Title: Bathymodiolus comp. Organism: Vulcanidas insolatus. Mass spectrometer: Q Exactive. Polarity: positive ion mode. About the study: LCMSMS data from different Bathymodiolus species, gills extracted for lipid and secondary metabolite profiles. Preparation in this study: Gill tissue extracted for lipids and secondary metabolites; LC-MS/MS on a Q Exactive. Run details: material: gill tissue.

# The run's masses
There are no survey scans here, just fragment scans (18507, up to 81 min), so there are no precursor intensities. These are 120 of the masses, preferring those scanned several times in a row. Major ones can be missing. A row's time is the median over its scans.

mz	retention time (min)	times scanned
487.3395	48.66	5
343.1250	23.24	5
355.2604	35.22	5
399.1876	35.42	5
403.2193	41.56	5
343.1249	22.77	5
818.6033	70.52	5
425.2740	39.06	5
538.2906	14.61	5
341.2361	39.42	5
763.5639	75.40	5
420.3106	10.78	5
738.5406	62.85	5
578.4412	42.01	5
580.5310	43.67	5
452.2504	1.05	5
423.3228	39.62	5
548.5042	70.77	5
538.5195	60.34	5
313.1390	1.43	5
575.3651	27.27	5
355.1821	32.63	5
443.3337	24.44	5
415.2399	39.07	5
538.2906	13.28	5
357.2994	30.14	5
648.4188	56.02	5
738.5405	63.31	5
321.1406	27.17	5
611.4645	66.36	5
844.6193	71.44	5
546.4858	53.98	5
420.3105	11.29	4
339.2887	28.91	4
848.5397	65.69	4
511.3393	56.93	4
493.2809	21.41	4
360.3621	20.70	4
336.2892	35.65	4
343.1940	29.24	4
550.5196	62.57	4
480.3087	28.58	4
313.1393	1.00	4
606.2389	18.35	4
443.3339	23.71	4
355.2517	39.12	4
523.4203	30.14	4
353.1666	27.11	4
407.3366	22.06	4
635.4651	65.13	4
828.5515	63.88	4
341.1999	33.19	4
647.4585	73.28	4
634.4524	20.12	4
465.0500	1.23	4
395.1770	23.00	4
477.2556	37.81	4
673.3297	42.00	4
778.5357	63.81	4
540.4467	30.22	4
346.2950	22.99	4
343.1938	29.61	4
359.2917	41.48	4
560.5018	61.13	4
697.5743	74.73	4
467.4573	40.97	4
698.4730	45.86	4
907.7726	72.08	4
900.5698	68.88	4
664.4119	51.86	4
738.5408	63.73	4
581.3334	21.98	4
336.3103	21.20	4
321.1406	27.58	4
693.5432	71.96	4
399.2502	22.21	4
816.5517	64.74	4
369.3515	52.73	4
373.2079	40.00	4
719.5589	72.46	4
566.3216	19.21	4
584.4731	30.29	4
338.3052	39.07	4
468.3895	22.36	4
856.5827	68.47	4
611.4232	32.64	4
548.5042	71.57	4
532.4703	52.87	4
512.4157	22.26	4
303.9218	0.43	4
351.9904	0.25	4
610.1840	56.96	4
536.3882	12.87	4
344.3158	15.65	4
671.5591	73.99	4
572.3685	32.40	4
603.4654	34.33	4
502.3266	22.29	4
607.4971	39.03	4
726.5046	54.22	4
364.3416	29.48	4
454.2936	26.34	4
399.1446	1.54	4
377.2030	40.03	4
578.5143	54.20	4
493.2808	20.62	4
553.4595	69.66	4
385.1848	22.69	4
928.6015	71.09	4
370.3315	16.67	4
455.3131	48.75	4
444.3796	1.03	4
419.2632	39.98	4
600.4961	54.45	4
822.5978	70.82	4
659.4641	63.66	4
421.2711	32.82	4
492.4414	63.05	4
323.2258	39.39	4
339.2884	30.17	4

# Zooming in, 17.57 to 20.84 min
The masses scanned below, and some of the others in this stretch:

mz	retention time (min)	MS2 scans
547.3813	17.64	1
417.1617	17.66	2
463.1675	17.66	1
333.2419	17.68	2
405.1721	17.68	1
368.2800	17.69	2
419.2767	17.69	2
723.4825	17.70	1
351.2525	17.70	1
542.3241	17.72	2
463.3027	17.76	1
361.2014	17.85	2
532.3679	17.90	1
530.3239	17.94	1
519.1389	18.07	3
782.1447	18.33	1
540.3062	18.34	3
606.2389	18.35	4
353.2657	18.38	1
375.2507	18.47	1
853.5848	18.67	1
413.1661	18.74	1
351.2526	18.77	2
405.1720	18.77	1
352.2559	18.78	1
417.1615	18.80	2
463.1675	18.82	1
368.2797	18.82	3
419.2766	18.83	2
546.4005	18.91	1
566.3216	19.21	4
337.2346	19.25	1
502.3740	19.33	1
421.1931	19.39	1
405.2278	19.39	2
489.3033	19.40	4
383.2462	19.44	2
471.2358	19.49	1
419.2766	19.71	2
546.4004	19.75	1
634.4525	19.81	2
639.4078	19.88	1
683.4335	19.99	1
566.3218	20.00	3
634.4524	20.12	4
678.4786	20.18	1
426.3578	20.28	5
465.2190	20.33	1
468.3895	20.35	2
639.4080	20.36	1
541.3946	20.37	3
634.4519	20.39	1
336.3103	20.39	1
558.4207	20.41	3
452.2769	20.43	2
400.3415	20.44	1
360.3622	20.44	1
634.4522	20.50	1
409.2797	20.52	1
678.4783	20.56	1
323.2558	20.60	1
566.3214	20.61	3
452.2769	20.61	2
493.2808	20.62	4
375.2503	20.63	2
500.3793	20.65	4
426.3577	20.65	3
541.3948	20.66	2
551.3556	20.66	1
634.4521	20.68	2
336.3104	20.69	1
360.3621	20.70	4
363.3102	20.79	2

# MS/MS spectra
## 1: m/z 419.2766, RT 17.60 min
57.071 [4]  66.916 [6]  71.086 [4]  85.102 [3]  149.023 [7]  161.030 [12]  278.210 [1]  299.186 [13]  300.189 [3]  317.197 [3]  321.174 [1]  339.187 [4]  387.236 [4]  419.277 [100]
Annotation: By mass alone: 149.023 C8H5O3+, 85.102 C6H13+, 71.086 C5H11+. No formula scored well. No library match.

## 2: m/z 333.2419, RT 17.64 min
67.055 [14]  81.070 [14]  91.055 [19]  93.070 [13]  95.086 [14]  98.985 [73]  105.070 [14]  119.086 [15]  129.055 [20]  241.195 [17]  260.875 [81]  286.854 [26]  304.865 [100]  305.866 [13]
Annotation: Tentative composition C21H33O3+. May be an in-source fragment.

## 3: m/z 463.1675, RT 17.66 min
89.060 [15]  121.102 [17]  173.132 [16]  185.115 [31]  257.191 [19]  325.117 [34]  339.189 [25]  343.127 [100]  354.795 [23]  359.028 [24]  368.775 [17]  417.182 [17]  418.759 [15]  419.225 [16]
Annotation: By mass alone: 121.102 C9H13+, 89.060 C4H9O2+. No formula scored well. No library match.

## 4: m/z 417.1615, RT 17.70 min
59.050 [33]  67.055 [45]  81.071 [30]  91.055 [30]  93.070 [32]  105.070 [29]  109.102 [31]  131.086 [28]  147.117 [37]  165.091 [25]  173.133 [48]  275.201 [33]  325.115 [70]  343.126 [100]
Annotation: By mass alone: 173.133 C13H17+, 147.117 C11H15+, 131.086 C10H11+, 109.102 C8H13+, 105.070 C8H9+, 93.070 C7H9+, 91.055 C7H7+, 81.071 C6H9+, 67.055 C5H7+. Formula candidates: C16H25N4O9+, score 0.47. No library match.

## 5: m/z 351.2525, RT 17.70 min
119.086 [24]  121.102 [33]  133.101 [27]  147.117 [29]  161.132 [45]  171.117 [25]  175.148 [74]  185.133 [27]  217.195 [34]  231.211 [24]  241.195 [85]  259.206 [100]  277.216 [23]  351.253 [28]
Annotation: Likely the lipid MG 18:4 (C21H34O4, [M+H]+).
Peak formulas, by exact mass:
- 119.086: C9H11+
- 121.102: C9H13+
- 133.101: C10H13+
- 147.117: C11H15+
- 161.132: C12H17+
- 171.117: C13H15+
- 175.148: C13H19+
- 185.133: C14H17+
- 217.195: C16H25+
- 231.211: C17H27+
- 241.195: C18H25+
- 259.206: C18H27O+ loss of C3H8O3
- 351.253: precursor

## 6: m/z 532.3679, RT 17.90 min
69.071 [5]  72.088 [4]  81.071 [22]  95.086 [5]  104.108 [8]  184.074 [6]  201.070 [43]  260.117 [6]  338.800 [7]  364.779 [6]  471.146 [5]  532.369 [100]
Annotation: By mass alone: 104.108 C5H14NO+, 95.086 C7H11+, 81.071 C6H9+. No formula scored well. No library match.

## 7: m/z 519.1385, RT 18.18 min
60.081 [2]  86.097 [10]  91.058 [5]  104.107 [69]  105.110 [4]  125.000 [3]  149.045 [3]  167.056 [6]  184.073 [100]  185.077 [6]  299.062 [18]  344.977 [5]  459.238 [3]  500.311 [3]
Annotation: Likely metal adduct ion.

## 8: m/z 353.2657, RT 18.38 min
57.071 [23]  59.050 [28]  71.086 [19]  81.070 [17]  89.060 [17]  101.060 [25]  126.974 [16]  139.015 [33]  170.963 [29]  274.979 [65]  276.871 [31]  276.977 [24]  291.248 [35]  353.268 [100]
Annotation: By mass alone: 101.060 C5H9O2+, 89.060 C4H9O2+, 81.070 C6H9+, 71.086 C5H11+, 59.050 C3H7O+. No formula scored well. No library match.

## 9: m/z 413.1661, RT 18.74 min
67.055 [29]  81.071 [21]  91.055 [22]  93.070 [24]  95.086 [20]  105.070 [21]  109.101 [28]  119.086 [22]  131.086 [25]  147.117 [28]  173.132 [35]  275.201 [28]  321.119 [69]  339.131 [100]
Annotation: By mass alone: 147.117 C11H15+, 131.086 C10H11+, 119.086 C9H11+, 109.101 C8H13+, 105.070 C8H9+, 95.086 C7H11+, 93.070 C7H9+, 91.055 C7H7+, 81.071 C6H9+, 67.055 C5H7+. No formula scored well. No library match.

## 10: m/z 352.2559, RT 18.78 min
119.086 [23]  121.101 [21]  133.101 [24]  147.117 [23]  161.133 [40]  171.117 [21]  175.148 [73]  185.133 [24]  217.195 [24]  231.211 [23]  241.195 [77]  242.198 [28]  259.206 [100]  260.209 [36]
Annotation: Likely formula C21H34O4 ([M+H]+, ion C21H35O4+). The selected precursor is its M+1 isotope peak.

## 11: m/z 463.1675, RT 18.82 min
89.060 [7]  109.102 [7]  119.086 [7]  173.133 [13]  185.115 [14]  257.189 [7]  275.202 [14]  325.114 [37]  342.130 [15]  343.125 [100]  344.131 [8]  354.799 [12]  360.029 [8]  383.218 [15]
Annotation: By mass alone: 173.133 C13H17+, 119.086 C9H11+, 109.102 C8H13+, 89.060 C4H9O2+. No formula scored well. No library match.

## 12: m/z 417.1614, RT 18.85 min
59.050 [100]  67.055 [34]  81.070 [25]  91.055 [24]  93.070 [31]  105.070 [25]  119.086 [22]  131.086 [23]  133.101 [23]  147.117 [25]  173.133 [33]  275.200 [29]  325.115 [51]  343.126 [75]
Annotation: By mass alone: 173.133 C13H17+, 133.101 C10H13+, 131.086 C10H11+, 119.086 C9H11+, 105.070 C8H9+, 93.070 C7H9+, 91.055 C7H7+, 81.070 C6H9+, 67.055 C5H7+. No formula scored well. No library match.

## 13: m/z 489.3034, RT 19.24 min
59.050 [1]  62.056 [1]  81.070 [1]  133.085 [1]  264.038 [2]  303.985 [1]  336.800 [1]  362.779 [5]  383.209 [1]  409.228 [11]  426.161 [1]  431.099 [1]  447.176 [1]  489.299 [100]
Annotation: By mass alone: 81.070 C6H9+, 59.050 C3H7O+. No formula scored well. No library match.

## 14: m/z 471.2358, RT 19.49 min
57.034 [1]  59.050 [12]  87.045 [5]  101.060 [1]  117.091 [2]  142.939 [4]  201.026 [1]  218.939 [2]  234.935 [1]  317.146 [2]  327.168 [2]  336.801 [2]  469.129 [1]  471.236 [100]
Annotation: By mass alone: 117.091 C6H13O2+, 101.060 C5H9O2+, 87.045 C4H7O2+, 59.050 C3H7O+, 57.034 C3H5O+. No formula scored well. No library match.

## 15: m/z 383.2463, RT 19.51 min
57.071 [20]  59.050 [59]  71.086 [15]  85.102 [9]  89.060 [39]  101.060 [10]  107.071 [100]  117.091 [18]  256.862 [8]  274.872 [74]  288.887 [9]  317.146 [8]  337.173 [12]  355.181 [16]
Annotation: Likely formula C18H38O6S ([M+H]+, ion C18H39O6S+). This ion alone may not settle the call.
Peak formulas, by exact mass:
- 57.071: C4H9+
- 59.050: C3H7O+
- 71.086: C5H11+
- 85.102: C6H13+
- 89.060: C4H9O2+
- 101.060: C5H9O2+
- 107.071: C4H11O3+
- 117.091: C6H13O2+

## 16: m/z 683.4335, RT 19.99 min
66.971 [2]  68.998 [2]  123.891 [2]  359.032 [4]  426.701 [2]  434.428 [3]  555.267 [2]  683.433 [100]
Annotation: Tentative composition C35H64NaO11+. This ion alone may not settle the call.

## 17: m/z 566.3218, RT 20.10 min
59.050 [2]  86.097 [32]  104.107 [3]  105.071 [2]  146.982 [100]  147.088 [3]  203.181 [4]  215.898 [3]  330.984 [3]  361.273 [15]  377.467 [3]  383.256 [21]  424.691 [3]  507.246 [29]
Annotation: Likely the lipid LPC 20:4 (C28H50NO7P, [M+Na]+).
Peak formulas, by exact mass:
- 86.097: C5H12N+
- 146.982: C2H5NaO4P+
- 361.273: C21H38NaO3+

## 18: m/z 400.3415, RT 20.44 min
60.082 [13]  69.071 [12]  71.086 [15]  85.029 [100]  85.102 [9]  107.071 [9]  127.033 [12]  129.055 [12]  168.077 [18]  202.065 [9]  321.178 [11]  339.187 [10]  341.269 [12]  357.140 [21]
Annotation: Fragments are those of a acylcarnitine. Mass fits CAR 16:0, C23H45NO4, as [M+H]+.
Peak formulas, by exact mass:
- 60.082: C3H10N+
- 69.071: C5H9+
- 71.086: C5H11+
- 85.029: C4H5O2+
- 85.102: C6H13+
- 107.071: C4H11O3+
- 129.055: C6H9O3+
- 341.269: C20H37O4+ loss of C3H9N

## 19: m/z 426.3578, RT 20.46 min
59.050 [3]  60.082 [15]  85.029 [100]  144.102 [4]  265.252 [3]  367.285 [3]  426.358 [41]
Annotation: Ion formula C25H48NO4+; adduct and structure open. Class: Fatty Acyls.
Peak formulas, by exact mass:
- 60.082: C3H10N+
- 85.029: C4H5O2+
- 426.358: precursor

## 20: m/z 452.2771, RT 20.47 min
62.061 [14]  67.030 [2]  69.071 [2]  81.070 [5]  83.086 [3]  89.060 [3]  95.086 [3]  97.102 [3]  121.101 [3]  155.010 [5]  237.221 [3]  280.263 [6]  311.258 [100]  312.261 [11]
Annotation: Fragments are those of a lysophosphatidylethanolamine. Mass fits LPE 16:1, C21H42NO7P, as [M+H]+.
Peak formulas, by exact mass:
- 62.061: C2H8NO+
- 81.070: C6H9+
- 155.010: C3H8O5P+

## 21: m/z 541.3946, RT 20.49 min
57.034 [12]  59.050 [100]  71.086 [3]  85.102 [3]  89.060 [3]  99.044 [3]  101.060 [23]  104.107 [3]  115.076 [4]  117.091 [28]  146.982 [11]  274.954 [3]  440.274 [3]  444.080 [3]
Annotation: PPG (9), CC(O)COC(C)COC(C)COC(C)COC(C)COC(C)COC(C)COC(C)COC(C)CO or a close isomer (C27H56O10, [M+H]+). Class: Organooxygen compounds.
Peak formulas, by exact mass:
- 57.034: C3H5O+
- 59.050: C3H7O+
- 101.060: C5H9O2+
- 117.091: C6H13O2+
Structure candidates for C27H56O10 [M+H]+, most likely first:
- PPG (9), CC(O)COC(C)COC(C)COC(C)COC(C)COC(C)COC(C)COC(C)COC(C)CO (46%)
- something else (54%)

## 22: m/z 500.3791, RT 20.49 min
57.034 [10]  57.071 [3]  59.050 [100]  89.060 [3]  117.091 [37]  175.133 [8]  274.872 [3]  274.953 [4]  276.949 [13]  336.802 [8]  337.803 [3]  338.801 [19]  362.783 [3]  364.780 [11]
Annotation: PPG (8), CC(O)COC(C)COC(C)COC(C)COC(C)COC(C)COC(C)COC(C)CO or a close isomer (C24H50O9, [M+NH4]+). Class: Organooxygen compounds.
Peak formulas, by exact mass:
- 57.034: C3H5O+
- 59.050: C3H7O+
- 117.091: C6H13O2+
- 175.133: C9H19O3+
Structure candidates for C24H50O9 [M+NH4]+, most likely first:
- PPG (8), CC(O)COC(C)COC(C)COC(C)COC(C)COC(C)COC(C)COC(C)CO (40%)
- CC(O)COC(C)COC(C)COC(C)COCC(C)OCC(C)OCC(C)OCC(C)O (10%)
- something else (50%)

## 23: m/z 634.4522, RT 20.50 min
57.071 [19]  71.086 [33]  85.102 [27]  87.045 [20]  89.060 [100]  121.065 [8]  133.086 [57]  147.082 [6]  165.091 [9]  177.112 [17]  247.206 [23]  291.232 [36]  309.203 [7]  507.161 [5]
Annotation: Level 2: Nonoxynol-9 | C33H60O10 | [M+NH4]+ | CCCCCCCCCc1ccc(OCCOCCOCCOCCOCCOCCOCCOCCOCCO)cc1.
Peak formulas, by exact mass:
- 57.071: C4H9+ from *CCCC
- 71.086: C5H11+ from *CCCCC
- 85.102: C6H13+ from *CCCCCC
- 87.045: C4H7O2+
- 89.060: C4H9O2+ from *CCOCCO
- 121.065: C8H9O+
- 133.086: C6H13O3+ from *CCOCCOCCO
- 147.082: C10H11O+
- 165.091: C10H13O2+
- 177.112: C8H17O4+ from *CCOCCOCCOCCO
- 247.206: C17H27O+ from *CCOc1ccc(CCCCCCCCC)cc1
- 291.232: C19H31O2+ from *CCOCCOc1ccc(CCCCCCCCC)cc1

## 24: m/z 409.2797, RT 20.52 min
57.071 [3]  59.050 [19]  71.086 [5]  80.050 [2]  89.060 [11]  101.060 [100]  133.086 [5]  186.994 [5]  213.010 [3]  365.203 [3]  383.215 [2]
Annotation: Likely formula C20H40O8 ([M+H]+, ion C20H41O8+). Class: Carboxylic acids and derivatives.
Peak formulas, by exact mass:
- 59.050: C3H7O+
- 71.086: C5H11+
- 89.060: C4H9O2+
- 101.060: C5H9O2+
- 133.086: C6H13O3+

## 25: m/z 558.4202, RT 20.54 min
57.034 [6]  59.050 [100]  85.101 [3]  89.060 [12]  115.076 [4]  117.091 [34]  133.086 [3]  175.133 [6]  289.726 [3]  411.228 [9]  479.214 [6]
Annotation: PPG (9), CC(O)COC(C)COC(C)COC(C)COC(C)COC(C)COC(C)COC(C)COC(C)CO or a close isomer (C27H56O10, [M+NH4]+). Class: Organooxygen compounds.
Peak formulas, by exact mass:
- 57.034: C3H5O+
- 59.050: C3H7O+
- 89.060: C4H9O2+
- 115.076: C6H11O2+
- 117.091: C6H13O2+
- 175.133: C9H19O3+
Structure candidates for C27H56O10 [M+NH4]+, most likely first:
- PPG (9), CC(O)COC(C)COC(C)COC(C)COC(C)COC(C)COC(C)COC(C)COC(C)CO (48%)
- something else (52%)

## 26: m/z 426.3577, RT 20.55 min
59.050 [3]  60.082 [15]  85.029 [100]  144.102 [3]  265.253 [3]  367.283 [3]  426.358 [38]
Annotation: Ion formula C25H48NO4+; adduct and structure open. Class: Fatty Acyls.
Peak formulas, by exact mass:
- 60.082: C3H10N+
- 85.029: C4H5O2+
- 426.358: precursor

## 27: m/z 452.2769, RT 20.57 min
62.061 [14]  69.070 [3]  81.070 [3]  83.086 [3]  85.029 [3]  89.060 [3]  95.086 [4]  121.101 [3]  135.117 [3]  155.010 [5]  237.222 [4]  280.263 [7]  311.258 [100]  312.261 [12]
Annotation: Lipid: LPE 16:1 (C21H42NO7P, [M+H]+).
Peak formulas, by exact mass:
- 62.061: C2H8NO+
- 95.086: C7H11+
- 155.010: C3H8O5P+
- 237.222: C16H29O+

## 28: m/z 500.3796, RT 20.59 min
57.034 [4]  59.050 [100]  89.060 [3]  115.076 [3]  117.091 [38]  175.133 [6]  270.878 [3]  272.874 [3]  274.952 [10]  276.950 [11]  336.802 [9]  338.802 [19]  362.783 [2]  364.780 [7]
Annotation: PPG (8), CC(O)COC(C)COC(C)COC(C)COC(C)COC(C)COC(C)COC(C)CO or a close isomer (C24H50O9, [M+NH4]+). Class: Organooxygen compounds.
Peak formulas, by exact mass:
- 59.050: C3H7O+
- 117.091: C6H13O2+
- 175.133: C9H19O3+
Structure candidates for C24H50O9 [M+NH4]+, most likely first:
- PPG (8), CC(O)COC(C)COC(C)COC(C)COC(C)COC(C)COC(C)COC(C)CO (40%)
- CC(O)COC(C)COC(C)COC(C)COCC(C)OCC(C)OCC(C)OCC(C)O (10%)
- something else (50%)

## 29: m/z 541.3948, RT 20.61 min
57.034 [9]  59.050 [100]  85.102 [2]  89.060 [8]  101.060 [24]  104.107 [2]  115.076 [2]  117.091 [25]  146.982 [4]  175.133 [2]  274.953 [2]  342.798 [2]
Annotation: PPG (9), CC(O)COC(C)COC(C)COC(C)COC(C)COC(C)COC(C)COC(C)COC(C)CO or a close isomer (C27H56O10, [M+H]+).
Peak formulas, by exact mass:
- 57.034: C3H5O+
- 59.050: C3H7O+
- 89.060: C4H9O2+
- 101.060: C5H9O2+
- 117.091: C6H13O2+
Structure candidates for C27H56O10 [M+H]+, most likely first:
- PPG (9), CC(O)COC(C)COC(C)COC(C)COC(C)COC(C)COC(C)COC(C)COC(C)CO (46%)
- something else (54%)

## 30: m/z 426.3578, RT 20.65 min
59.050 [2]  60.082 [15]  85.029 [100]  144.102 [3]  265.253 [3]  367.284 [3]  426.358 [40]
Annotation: Ion formula C25H48NO4+; adduct and structure open. Class: Fatty Acyls.
Peak formulas, by exact mass:
- 60.082: C3H10N+
- 85.029: C4H5O2+
- 426.358: precursor

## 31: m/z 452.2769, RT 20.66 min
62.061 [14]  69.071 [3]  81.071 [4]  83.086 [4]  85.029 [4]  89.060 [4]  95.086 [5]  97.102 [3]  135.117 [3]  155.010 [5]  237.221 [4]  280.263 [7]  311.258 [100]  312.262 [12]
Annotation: Lipid: LPE 16:1 (C21H42NO7P, [M+H]+).
Peak formulas, by exact mass:
- 62.061: C2H8NO+
- 95.086: C7H11+
- 155.010: C3H8O5P+

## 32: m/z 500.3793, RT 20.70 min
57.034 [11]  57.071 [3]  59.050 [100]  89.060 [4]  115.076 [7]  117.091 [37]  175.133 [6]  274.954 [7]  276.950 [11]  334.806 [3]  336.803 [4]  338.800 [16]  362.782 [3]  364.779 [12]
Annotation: PPG (8), CC(O)COC(C)COC(C)COC(C)COC(C)COC(C)COC(C)COC(C)CO or a close isomer (C24H50O9, [M+NH4]+). Class: Organooxygen compounds.
Peak formulas, by exact mass:
- 57.034: C3H5O+
- 59.050: C3H7O+
- 115.076: C6H11O2+
- 117.091: C6H13O2+
- 175.133: C9H19O3+
Structure candidates for C24H50O9 [M+NH4]+, most likely first:
- PPG (8), CC(O)COC(C)COC(C)COC(C)COC(C)COC(C)COC(C)COC(C)CO (40%)
- CC(O)COC(C)COC(C)COC(C)COCC(C)OCC(C)OCC(C)OCC(C)O (10%)
- something else (50%)

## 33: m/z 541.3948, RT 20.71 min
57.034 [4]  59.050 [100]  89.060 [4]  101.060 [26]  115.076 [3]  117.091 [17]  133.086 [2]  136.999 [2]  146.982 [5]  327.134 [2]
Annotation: PPG (9), CC(O)COC(C)COC(C)COC(C)COC(C)COC(C)COC(C)COC(C)COC(C)CO or a close isomer (C27H56O10, [M+H]+). Class: Organooxygen compounds.
Peak formulas, by exact mass:
- 57.034: C3H5O+
- 59.050: C3H7O+
- 101.060: C5H9O2+
- 117.091: C6H13O2+
Structure candidates for C27H56O10 [M+H]+, most likely first:
- PPG (9), CC(O)COC(C)COC(C)COC(C)COC(C)COC(C)COC(C)COC(C)COC(C)CO (46%)
- something else (54%)

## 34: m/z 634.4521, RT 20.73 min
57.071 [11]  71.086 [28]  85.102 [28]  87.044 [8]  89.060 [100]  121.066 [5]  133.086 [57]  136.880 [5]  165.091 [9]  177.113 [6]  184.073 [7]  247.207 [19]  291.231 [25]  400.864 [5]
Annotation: C33H60O10, [M+NH4]+: Nonoxynol-9 or an isomer (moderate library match). CCCCCCCCCc1ccc(OCCOCCOCCOCCOCCOCCOCCOCCOCCO)cc1. Class: Benzenoids / Phenol ethers.
Peak formulas, by exact mass:
- 57.071: C4H9+
- 71.086: C5H11+
- 85.102: C6H13+
- 87.044: C4H7O2+
- 89.060: C4H9O2+
- 121.066: C8H9O+
- 133.086: C6H13O3+
- 165.091: C10H13O2+
- 177.113: C8H17O4+
- 247.207: C17H27O+

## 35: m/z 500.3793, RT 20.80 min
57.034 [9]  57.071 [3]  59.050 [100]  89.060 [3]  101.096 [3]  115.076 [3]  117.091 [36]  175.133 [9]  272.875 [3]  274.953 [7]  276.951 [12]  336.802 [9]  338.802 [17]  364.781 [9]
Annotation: PPG (8), CC(O)COC(C)COC(C)COC(C)COC(C)COC(C)COC(C)COC(C)CO or a close isomer (C24H50O9, [M+NH4]+). Class: Organooxygen compounds.
Peak formulas, by exact mass:
- 57.034: C3H5O+
- 59.050: C3H7O+
- 117.091: C6H13O2+
- 175.133: C9H19O3+
Structure candidates for C24H50O9 [M+NH4]+, most likely first:
- PPG (8), CC(O)COC(C)COC(C)COC(C)COC(C)COC(C)COC(C)COC(C)CO (40%)
- CC(O)COC(C)COC(C)COC(C)COCC(C)OCC(C)OCC(C)OCC(C)O (10%)
- something else (50%)

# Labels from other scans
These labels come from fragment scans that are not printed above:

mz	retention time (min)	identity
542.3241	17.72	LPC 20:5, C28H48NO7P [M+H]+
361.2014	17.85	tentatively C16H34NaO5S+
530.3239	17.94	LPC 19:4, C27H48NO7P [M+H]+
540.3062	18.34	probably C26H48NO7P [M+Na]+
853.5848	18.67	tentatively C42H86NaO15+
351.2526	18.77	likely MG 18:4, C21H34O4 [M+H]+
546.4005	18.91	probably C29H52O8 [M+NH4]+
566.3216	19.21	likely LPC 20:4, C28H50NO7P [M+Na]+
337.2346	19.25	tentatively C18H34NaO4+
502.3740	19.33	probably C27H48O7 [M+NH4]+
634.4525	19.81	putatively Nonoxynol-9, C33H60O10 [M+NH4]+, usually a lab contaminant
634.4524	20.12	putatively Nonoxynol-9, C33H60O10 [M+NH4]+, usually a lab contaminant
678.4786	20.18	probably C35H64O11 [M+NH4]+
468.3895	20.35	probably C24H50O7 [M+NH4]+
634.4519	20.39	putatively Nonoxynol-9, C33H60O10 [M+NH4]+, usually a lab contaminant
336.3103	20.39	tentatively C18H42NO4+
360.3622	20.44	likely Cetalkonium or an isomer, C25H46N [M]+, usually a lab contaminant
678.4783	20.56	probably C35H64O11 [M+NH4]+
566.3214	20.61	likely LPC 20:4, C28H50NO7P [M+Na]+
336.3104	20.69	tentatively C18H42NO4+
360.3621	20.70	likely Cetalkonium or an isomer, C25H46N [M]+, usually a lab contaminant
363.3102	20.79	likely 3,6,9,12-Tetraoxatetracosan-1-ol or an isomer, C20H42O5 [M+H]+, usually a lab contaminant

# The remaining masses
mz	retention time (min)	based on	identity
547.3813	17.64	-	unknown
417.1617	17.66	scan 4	unknown
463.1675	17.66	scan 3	unknown
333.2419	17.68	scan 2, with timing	probably [M+H-H2O]+ of the molecule that gives 351.2525 (likely MG 18:4)
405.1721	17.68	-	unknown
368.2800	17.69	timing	probably [M+NH4]+ of the molecule that gives 351.2525 (likely MG 18:4)
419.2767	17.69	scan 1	unknown
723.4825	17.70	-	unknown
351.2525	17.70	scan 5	likely MG 18:4, C21H34O4 [M+H]+
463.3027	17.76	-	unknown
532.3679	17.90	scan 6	unknown
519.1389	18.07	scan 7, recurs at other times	probably a metal adduct ion (perhaps background, or a peak's tail)
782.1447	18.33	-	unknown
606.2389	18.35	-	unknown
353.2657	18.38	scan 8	unknown
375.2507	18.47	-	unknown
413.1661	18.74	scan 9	unknown
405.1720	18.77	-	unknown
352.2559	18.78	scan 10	perhaps an isotope peak of C21H35O4+
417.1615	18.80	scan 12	unknown
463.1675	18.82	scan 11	unknown
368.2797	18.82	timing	probably [M+NH4]+ of the molecule that gives 351.2526 (likely MG 18:4)
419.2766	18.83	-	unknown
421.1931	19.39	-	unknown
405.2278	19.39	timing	probably [M+Na]+ of the molecule that gives 383.2462 (C18H38O6S)
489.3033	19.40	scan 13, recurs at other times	unknown (perhaps background, or a peak's tail)
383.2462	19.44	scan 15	probably C18H38O6S [M+H]+
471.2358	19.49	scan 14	unknown
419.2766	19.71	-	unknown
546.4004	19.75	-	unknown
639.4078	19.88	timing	probably [M+Na]+ of the molecule that gives 634.4525 (putatively Nonoxynol-9), usually a lab contaminant
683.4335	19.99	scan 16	tentatively C35H64NaO11+
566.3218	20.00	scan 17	likely LPC 20:4, C28H50NO7P [M+Na]+
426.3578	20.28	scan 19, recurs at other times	C25H48NO4+ (perhaps background, or a peak's tail)
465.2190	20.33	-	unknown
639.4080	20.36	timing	probably [M+Na]+ of the molecule that gives 634.4519 (putatively Nonoxynol-9), usually a lab contaminant
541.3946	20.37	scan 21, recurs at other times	PPG (9) or an isomer, C27H56O10 [M+H]+, usually a lab contaminant (perhaps background, or a peak's tail)
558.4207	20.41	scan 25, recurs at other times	PPG (9) or an isomer, C27H56O10 [M+NH4]+, usually a lab contaminant (perhaps background, or a peak's tail)
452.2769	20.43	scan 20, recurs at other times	LPE 16:1, C21H42NO7P [M+H]+ (perhaps background, or a peak's tail)
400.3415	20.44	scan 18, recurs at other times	CAR 16:0, C23H45NO4 [M+H]+ (perhaps background, or a peak's tail)
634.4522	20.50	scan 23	putatively Nonoxynol-9, C33H60O10 [M+NH4]+, usually a lab contaminant
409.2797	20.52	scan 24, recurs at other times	probably C20H40O8 [M+H]+ (perhaps background, or a peak's tail)
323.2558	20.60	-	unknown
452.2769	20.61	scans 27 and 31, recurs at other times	LPE 16:1, C21H42NO7P [M+H]+ (perhaps background, or a peak's tail)
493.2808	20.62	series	likely a PEG-type polymer or detergent, one of a series 44.026 Da apart in neutral mass
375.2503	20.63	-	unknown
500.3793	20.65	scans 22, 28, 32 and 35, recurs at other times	PPG (8) or an isomer, C24H50O9 [M+NH4]+, usually a lab contaminant (perhaps background, or a peak's tail)
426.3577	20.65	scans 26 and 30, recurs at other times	C25H48NO4+ (perhaps background, or a peak's tail)
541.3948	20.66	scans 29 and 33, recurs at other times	PPG (9) or an isomer, C27H56O10 [M+H]+, usually a lab contaminant (perhaps background, or a peak's tail)
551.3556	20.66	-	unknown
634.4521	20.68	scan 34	tentatively Nonoxynol-9 or an isomer, C33H60O10 [M+NH4]+, usually a lab contaminant

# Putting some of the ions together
- At 17.70 min, 3 masses probably come from one molecule, likely MG 18:4 (C21H34O4): 351.2525 [M+H]+, 368.2800 [M+NH4]+ and 333.2419 [M+H-H2O]+.
- At 18.77 min, 2 masses probably come from one molecule, likely MG 18:4 (C21H34O4): 351.2526 [M+H]+ and 368.2797 [M+NH4]+.
- At 19.44 min, 2 masses probably come from one molecule, C18H38O6S: 383.2462 [M+H]+ and 405.2278 [M+Na]+.
- At 19.81 min, 2 masses probably come from one molecule, putatively Nonoxynol-9 (C33H60O10), usually a lab contaminant: 634.4525 [M+NH4]+ and 639.4078 [M+Na]+.
- At 20.39 min, 2 masses probably come from one molecule, putatively Nonoxynol-9 (C33H60O10), usually a lab contaminant: 634.4519 [M+NH4]+ and 639.4080 [M+Na]+.